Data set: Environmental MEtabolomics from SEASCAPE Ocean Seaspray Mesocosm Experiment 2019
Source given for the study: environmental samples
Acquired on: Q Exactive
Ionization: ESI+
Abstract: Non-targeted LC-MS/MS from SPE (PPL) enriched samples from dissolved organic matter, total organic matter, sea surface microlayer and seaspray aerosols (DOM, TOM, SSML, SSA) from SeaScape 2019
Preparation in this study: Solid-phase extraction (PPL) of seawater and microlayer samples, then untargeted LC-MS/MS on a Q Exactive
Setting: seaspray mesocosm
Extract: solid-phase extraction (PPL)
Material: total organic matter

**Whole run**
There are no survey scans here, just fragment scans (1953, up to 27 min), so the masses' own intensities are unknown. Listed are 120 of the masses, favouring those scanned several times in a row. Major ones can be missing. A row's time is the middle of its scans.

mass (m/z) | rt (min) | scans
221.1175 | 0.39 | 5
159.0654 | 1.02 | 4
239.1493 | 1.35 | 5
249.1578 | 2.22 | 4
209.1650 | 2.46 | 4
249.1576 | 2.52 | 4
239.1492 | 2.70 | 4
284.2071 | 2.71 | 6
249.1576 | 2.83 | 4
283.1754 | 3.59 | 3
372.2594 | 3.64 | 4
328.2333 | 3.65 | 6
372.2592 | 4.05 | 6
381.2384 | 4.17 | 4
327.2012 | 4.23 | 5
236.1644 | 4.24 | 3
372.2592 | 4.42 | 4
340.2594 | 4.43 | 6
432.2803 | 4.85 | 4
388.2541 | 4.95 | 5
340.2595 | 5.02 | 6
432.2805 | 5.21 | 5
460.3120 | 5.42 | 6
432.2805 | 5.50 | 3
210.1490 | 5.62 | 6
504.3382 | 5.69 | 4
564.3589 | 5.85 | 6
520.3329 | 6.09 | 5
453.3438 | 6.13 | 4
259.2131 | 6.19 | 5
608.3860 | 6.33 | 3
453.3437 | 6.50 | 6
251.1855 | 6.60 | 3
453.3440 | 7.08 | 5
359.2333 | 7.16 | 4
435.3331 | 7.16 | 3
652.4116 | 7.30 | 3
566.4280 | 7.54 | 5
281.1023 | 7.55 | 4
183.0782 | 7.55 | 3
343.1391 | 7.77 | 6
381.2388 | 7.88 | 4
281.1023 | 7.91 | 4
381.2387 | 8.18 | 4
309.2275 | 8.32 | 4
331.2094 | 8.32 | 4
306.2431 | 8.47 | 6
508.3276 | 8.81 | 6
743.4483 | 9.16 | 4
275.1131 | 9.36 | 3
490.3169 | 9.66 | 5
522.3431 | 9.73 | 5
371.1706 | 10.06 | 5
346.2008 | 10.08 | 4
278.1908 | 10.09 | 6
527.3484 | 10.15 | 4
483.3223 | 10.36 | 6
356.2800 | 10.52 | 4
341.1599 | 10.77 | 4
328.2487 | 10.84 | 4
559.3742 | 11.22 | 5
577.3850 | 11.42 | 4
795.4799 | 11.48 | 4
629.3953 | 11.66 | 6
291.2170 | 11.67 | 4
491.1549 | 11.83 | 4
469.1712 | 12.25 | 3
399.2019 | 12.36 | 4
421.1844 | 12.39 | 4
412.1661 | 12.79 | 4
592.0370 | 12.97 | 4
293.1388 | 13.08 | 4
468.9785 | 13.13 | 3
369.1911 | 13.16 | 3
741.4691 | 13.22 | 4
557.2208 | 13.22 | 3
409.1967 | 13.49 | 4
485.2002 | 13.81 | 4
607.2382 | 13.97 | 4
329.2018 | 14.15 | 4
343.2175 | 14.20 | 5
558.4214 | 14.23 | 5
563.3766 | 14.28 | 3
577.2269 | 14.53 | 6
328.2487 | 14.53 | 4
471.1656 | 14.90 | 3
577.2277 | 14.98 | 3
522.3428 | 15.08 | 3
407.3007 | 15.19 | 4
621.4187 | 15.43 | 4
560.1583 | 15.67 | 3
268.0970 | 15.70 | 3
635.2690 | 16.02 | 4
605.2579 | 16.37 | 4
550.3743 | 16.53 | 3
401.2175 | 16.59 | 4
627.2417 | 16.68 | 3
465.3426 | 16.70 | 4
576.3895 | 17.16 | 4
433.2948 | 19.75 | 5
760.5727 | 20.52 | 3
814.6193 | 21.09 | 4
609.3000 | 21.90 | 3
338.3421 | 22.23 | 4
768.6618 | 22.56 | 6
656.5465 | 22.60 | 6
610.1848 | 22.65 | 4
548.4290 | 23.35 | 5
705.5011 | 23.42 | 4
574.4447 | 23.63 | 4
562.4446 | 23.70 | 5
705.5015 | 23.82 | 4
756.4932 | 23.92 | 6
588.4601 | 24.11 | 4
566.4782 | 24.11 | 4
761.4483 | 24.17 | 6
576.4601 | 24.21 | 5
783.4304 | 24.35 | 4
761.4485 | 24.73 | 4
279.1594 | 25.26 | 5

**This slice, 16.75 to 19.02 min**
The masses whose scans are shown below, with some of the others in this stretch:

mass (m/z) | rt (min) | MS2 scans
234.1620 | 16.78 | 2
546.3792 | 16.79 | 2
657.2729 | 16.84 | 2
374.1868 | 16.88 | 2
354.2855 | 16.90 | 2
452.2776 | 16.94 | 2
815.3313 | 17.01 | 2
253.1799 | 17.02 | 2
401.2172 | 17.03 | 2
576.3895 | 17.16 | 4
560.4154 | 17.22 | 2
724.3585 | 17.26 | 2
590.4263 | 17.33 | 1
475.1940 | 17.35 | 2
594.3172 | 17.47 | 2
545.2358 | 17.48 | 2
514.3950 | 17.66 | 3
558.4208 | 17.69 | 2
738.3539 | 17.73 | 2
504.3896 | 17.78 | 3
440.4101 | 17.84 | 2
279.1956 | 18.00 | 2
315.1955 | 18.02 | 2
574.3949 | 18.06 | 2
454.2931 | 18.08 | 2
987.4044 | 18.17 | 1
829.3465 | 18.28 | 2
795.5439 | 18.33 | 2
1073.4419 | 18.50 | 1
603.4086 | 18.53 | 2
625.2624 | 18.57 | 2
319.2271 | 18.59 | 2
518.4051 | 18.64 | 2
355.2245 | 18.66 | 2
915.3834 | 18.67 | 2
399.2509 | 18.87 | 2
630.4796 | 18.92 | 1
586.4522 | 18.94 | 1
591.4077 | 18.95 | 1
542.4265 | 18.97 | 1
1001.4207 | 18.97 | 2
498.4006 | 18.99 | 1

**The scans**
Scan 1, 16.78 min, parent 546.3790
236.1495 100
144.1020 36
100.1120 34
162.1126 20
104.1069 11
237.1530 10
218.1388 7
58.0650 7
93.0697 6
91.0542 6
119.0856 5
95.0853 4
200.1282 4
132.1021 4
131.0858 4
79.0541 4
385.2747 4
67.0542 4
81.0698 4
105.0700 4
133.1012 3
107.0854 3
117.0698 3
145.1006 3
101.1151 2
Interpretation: [M+H]+ of LDGTS 22:6, C32H51NO6 (rule-based lipid annotation). The chain is known only by its carbons and double bonds.
Peak assignments: 236.1495 C10H22NO5+; 218.1388 C10H20NO4+; 200.1282 C10H18NO3+; 162.1126 C7H16NO3+; 144.1020 C7H14NO2+; 132.1021 C6H14NO2+; 131.0858 C10H11+; 119.0856 C9H11+; 100.1120 C6H14N+; 95.0853 C7H11+; 93.0697 C7H9+; 91.0542 C7H7+; 79.0541 C6H7+; 58.0650 C3H8N+

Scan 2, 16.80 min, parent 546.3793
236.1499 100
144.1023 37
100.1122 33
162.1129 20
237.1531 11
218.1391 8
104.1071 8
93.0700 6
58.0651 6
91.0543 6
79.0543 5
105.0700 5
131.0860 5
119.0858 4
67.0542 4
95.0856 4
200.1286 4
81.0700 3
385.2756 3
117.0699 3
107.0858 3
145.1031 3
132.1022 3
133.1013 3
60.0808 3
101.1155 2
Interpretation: Fragments are those of a lyso-DGTS or lyso-DGTA betaine lipid. Mass fits LDGTS 22:6, C32H51NO6, as [M+H]+.
Peak assignments: 236.1499 C10H22NO5+; 218.1391 C10H20NO4+; 162.1129 C7H16NO3+; 144.1023 C7H14NO2+; 131.0860 C10H11+; 119.0858 C9H11+; 105.0700 C8H9+; 100.1122 C6H14N+; 93.0700 C7H9+; 91.0543 C7H7+; 79.0543 C6H7+; 58.0651 C3H8N+

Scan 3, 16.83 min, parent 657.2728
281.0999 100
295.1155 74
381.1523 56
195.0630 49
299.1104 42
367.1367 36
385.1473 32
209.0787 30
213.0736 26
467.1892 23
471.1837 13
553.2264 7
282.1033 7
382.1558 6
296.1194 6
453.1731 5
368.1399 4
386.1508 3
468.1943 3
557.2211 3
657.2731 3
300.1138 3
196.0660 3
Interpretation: Likely formula C29H46O15 ([M+Na]+, ion C29H46NaO15+).
Ranked candidates for C29H46O15 [M+Na]+: COC(=O)CC(C)OC(=O)CC(C)OC(=O)CC(C)OC(=O)CC(C)OC(=O)CC(C)OC(=O)CC(C)OC(=O)CC(C)O (in silico): 18%; none of these: 82%
Peak assignments: 657.2731 precursor; 471.1837 C20H32NaO11+; 467.1892 C21H32NaO10+; 453.1731 C20H30NaO10+; 385.1473 C16H26NaO9+; 381.1523 C17H26NaO8+; 367.1367 C16H24NaO8+; 299.1104 C12H20NaO7+; 295.1155 C13H20NaO6+; 281.0999 C12H18NaO6+; 213.0736 C8H14NaO5+; 209.0787 C9H14NaO4+; 195.0630 C8H12NaO4+

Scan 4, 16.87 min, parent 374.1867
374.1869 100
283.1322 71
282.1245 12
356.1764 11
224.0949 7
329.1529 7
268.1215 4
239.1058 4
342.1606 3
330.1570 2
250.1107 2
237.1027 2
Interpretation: Likely formula C23H23N3O2 ([M+H]+, ion C23H24N3O2+).
Peak assignments: 374.1869 precursor; 356.1764 C23H22N3O+ (loss of H2O); 342.1606 C22H20N3O+ (loss of CH4O); 283.1322 C16H17N3O2+•; 282.1245 C16H16N3O2+ (loss of C7H8); 224.0949 C14H12N2O+•

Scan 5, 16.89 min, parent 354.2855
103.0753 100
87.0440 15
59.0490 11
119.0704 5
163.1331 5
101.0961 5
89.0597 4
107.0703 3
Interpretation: Likely formula C17H36O6 ([M+NH4]+, ion C17H40NO6+).
Ranked candidates for C17H36O6 [M+NH4]+: CCCCOCCOCCOCOCCOCCOCCCC: 42%; none of these: 58%
Peak assignments: 163.1331 C8H19O3+; 119.0704 C5H11O3+; 103.0753 C5H11O2+; 101.0961 C6H13O+; 87.0440 C4H7O2+; 59.0490 C3H7O+

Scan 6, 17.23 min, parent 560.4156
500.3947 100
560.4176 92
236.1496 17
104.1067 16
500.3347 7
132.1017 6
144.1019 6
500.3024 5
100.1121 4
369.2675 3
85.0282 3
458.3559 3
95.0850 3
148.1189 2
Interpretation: Candidate ion formulas, none certain: C30H58NO8+ 0.66. If C30H58NO8+: fragments: 500.3947 C28H54NO6+, 236.1496 C10H22NO5+, 144.1019 C7H14NO2+, 132.1017 C6H14NO2+, 104.1067 C5H14NO+. Precursor loses C2H4O2 to 500.3947.

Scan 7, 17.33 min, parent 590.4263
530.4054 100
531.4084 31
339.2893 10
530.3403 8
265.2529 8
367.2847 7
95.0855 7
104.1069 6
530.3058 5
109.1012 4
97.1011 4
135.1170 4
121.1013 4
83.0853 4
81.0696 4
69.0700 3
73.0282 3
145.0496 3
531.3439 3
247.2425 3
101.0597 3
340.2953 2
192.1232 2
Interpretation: Precursor loses C2H4O2 to 530.4054. Small ions: 104.1069 C5H14NO+, 95.0855 C7H11+.

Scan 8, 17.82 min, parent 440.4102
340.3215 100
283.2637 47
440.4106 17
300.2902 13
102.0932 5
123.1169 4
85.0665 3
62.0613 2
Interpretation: Likely formula C27H53NO3 ([M+H]+, ion C27H54NO3+). Class: Fatty Acyls.
Ranked candidates for C27H53NO3 [M+H]+: CCCCCCCCCCCCCCCC(=O)OCCN1C(C)(C)CC(O)CC1(C)C (in silico): 20%; none of these: 80%
Peak assignments: 440.4106 precursor; 340.3215 C21H42NO2+; 300.2902 C18H38NO2+; 283.2637 C18H35O2+

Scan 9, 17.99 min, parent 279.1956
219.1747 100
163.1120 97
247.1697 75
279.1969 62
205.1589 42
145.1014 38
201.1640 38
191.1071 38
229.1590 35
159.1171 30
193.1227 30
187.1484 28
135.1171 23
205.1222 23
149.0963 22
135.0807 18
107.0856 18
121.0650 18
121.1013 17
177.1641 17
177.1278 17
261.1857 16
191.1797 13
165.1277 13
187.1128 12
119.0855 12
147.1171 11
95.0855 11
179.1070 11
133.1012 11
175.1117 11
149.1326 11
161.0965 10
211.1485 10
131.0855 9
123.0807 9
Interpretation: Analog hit: Methyl jasmonate | CCC=CCC1C(=O)CCC1CC(=O)OC | [M+H]+ | delta +54.0470 | +C4H6. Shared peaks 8, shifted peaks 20. That gives C17H26O3 ([M+H]+). The link is tentative.
Peak assignments: 279.1969 precursor; 261.1857 C17H25O2+ (loss of H2O); 247.1697 C16H23O2+ (loss of CH4O); 229.1590 C16H21O+; 219.1747 C15H23O+ (loss of C2H4O2); 205.1589 C14H21O+ (loss of C3H6O2); 205.1222 C13H17O2+ (loss of C4H10O); 201.1640 C15H21+ (loss of C2H6O3); 193.1227 C12H17O2+ (loss of C5H10O); 191.1071 C12H15O2+ (loss of C5H12O); 187.1484 C14H19+ (loss of C3H8O3); 177.1641 C13H21+; 177.1278 C12H17O+; 175.1117 C12H15O+; 165.1277 C11H17O+; 163.1120 C11H15O+; 159.1171 C12H15+; 149.1326 C11H17+; 149.0963 C10H13O+; 147.1171 C11H15+; 145.1014 C11H13+; 135.1171 C10H15+; 133.1012 C10H13+; 131.0855 C10H11+; 123.0807 C8H11O+; 121.1013 C9H13+; 119.0855 C9H11+; 107.0856 C8H11+; 95.0855 C7H11+

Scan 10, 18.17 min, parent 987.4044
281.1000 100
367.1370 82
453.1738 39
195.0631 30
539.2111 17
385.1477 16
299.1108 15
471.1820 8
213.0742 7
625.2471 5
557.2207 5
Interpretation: Likely formula C44H68O23 ([M+Na]+, ion C44H68NaO23+). Class: Carboxylic acids and derivatives.
Ranked candidates for C44H68O23 [M+Na]+: CC(O)CC(=O)OC(C)CC(=O)OC(C)CC(=O)OC(C)CC(=O)OC(C)CC(=O)OC(C)CC(=O)OC(C)CC(=O)OC(C)CC(=O)OC(C)CC(=O)OC(C)CC(=O)OC(C)CC(=O)O (in silico): 22%; none of these: 78%
Peak assignments: 557.2207 C24H38NaO13+; 453.1738 C20H30NaO10+; 385.1477 C16H26NaO9+; 367.1370 C16H24NaO8+; 299.1108 C12H20NaO7+; 281.1000 C12H18NaO6+; 213.0742 C8H14NaO5+; 195.0631 C8H12NaO4+

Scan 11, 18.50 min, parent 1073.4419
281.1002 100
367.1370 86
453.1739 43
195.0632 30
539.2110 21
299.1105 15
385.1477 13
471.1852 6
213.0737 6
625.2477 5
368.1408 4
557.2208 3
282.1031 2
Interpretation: Likely formula C48H74O25 ([M+Na]+, ion C48H74NaO25+).
Ranked candidates for C48H74O25 [M+Na]+: CC(O)CC(=O)OC(C)CC(=O)OC(C)CC(=O)OC(C)CC(=O)OC(C)CC(=O)OC(C)CC(=O)OC(C)CC(=O)OC(C)CC(=O)OC(C)CC(=O)OC(C)CC(=O)OC(C)CC(=O)OC(C)CC(=O)O (in silico): 22%; none of these: 78%
Peak assignments: 385.1477 C16H26NaO9+; 367.1370 C16H24NaO8+; 299.1105 C12H20NaO7+; 281.1002 C12H18NaO6+; 213.0737 C8H14NaO5+; 195.0632 C8H12NaO4+

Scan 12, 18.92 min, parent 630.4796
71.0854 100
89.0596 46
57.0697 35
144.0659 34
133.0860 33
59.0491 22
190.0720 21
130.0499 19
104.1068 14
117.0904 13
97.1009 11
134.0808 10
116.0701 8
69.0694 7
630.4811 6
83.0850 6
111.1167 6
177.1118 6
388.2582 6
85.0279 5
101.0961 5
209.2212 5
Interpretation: The ion is C31H68NO11+. Class: Organooxygen compounds.
Peak assignments: 630.4811 precursor; 190.0720 C7H12NO5+; 177.1118 C8H17O4+; 133.0860 C6H13O3+; 117.0904 C6H13O2+; 111.1167 C8H15+; 101.0961 C6H13O+; 97.1009 C7H13+; 89.0596 C4H9O2+; 85.0279 C4H5O2+; 83.0850 C6H11+; 71.0854 C5H11+; 69.0694 C5H9+; 59.0491 C3H7O+; 57.0697 C4H9+

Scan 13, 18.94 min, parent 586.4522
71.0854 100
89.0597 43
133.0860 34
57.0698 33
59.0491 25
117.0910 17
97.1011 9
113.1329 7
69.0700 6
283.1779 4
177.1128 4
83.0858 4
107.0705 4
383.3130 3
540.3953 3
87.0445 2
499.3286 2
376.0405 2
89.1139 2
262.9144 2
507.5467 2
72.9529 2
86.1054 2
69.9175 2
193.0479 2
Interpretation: Tentatively CCCCCCCCCCCOCCOCCOCCOCCOCCOCCOCCOCCOCCO or a related isomer (C29H60O10, [M+NH4]+).
Peak assignments: 177.1128 C8H17O4+; 133.0860 C6H13O3+; 117.0910 C6H13O2+; 113.1329 C8H17+; 107.0705 C4H11O3+; 97.1011 C7H13+; 89.0597 C4H9O2+; 83.0858 C6H11+; 71.0854 C5H11+; 69.0700 C5H9+; 59.0491 C3H7O+; 57.0698 C4H9+

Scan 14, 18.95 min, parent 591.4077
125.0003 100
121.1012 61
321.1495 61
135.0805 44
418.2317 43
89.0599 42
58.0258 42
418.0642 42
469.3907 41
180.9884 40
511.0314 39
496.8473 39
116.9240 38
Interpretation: Appears at about the same time as scan 13, and together they fit one molecule, C29H60O10, as [M+NH4]+ there and [M+Na]+ here. That would make the ion C29H60NaO10+.

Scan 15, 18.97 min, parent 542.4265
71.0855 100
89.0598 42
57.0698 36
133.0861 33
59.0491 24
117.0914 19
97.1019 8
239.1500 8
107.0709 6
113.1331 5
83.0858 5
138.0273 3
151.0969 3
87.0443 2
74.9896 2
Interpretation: Likely formula C27H56O9 ([M+NH4]+, ion C27H60NO9+).
Ranked candidates for C27H56O9 [M+NH4]+: CCCCCCCCOCC(C)OCC(C)OCC(C)OCCOCCOCCOCCOCCO (in silico): 11%; CCCCC(CC)COCC(C)OCC(C)OCC(C)OCCOCCOCCOCCOCCO (in silico): 3%; none of these: 86%
Peak assignments: 239.1500 C10H23O6+; 133.0861 C6H13O3+; 117.0914 C6H13O2+; 113.1331 C8H17+; 107.0709 C4H11O3+; 97.1019 C7H13+; 89.0598 C4H9O2+; 83.0858 C6H11+; 71.0855 C5H11+; 59.0491 C3H7O+; 57.0698 C4H9+

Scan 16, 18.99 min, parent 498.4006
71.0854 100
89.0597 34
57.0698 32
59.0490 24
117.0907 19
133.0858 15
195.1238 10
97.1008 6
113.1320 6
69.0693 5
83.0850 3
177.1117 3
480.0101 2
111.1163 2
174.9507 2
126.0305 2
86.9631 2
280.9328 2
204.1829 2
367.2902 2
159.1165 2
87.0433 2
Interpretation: Likely formula C25H52O8 ([M+NH4]+, ion C25H56NO8+).
Ranked candidates for C25H52O8 [M+NH4]+: CCCCCCCCOCC(C)OCC(C)OCC(C)OCCOCCOCCOCCO (in silico): 11%; CCCCC(CC)COCC(C)OCC(C)OCC(C)OCCOCCOCCOCCO (in silico): 3%; none of these: 86%
Peak assignments: 195.1238 C8H19O5+; 133.0858 C6H13O3+; 117.0907 C6H13O2+; 113.1320 C8H17+; 97.1008 C7H13+; 89.0597 C4H9O2+; 71.0854 C5H11+; 69.0693 C5H9+; 59.0490 C3H7O+; 57.0698 C4H9+

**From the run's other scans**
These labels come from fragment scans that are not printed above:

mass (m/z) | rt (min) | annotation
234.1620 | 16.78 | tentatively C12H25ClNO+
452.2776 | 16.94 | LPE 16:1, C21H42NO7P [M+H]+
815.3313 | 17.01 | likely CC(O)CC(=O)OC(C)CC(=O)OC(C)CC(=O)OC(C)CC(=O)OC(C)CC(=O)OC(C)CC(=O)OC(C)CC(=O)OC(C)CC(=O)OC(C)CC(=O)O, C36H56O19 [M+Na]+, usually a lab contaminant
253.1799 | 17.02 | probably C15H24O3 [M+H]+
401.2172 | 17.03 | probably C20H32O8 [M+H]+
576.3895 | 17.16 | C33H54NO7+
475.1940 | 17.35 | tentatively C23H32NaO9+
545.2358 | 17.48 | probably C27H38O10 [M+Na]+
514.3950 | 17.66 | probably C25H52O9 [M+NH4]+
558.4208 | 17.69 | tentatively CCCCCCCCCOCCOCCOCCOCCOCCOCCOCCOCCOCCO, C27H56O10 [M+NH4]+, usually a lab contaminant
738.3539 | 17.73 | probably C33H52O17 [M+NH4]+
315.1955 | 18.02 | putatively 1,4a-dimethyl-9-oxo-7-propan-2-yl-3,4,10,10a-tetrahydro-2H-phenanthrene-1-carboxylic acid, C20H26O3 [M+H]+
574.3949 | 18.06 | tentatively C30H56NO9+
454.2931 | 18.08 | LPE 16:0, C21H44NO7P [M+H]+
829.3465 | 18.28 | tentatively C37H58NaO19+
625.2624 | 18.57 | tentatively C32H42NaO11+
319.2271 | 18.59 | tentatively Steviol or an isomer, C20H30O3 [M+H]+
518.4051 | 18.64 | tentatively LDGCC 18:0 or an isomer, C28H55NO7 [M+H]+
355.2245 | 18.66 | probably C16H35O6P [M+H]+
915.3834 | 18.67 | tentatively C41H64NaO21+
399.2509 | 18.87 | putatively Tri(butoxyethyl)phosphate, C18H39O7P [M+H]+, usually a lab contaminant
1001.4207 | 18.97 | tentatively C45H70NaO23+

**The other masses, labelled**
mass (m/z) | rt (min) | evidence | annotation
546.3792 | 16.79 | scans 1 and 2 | LDGTS 22:6, C32H51NO6 [M+H]+
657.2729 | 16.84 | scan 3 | probably C29H46O15 [M+Na]+
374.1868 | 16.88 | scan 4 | probably C23H23N3O2 [M+H]+
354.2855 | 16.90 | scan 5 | probably C17H36O6 [M+NH4]+
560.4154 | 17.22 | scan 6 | not assigned
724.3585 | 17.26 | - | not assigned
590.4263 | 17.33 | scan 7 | not assigned
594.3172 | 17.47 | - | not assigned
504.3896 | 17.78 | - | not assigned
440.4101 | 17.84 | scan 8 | probably C27H53NO3 [M+H]+
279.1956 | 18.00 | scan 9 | probably C17H26O3 [M+H]+
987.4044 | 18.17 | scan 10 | probably C44H68O23 [M+Na]+
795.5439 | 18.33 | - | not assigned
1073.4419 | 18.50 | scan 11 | probably C48H74O25 [M+Na]+
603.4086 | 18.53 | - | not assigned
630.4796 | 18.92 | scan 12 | C31H68NO11+
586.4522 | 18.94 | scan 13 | tentatively CCCCCCCCCCCOCCOCCOCCOCCOCCOCCOCCOCCOCCO or an isomer, C29H60O10 [M+NH4]+, usually a lab contaminant
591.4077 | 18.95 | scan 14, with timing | probably [M+Na]+ of the molecule that gives 586.4522 (tentatively CCCCCCCCCCCOCCOCCOCCOCCOCCOCCOCCOCCOCCO or an isomer), usually a lab contaminant
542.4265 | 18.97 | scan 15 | probably C27H56O9 [M+NH4]+
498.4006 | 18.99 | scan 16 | probably C25H52O8 [M+NH4]+

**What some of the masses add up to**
- At 18.94 min, 2 masses probably come from one molecule, tentatively CCCCCCCCCCCOCCOCCOCCOCCOCCOCCOCCOCCOCCO or an isomer (C29H60O10), usually a lab contaminant: 586.4522 [M+NH4]+ and 591.4077 [M+Na]+.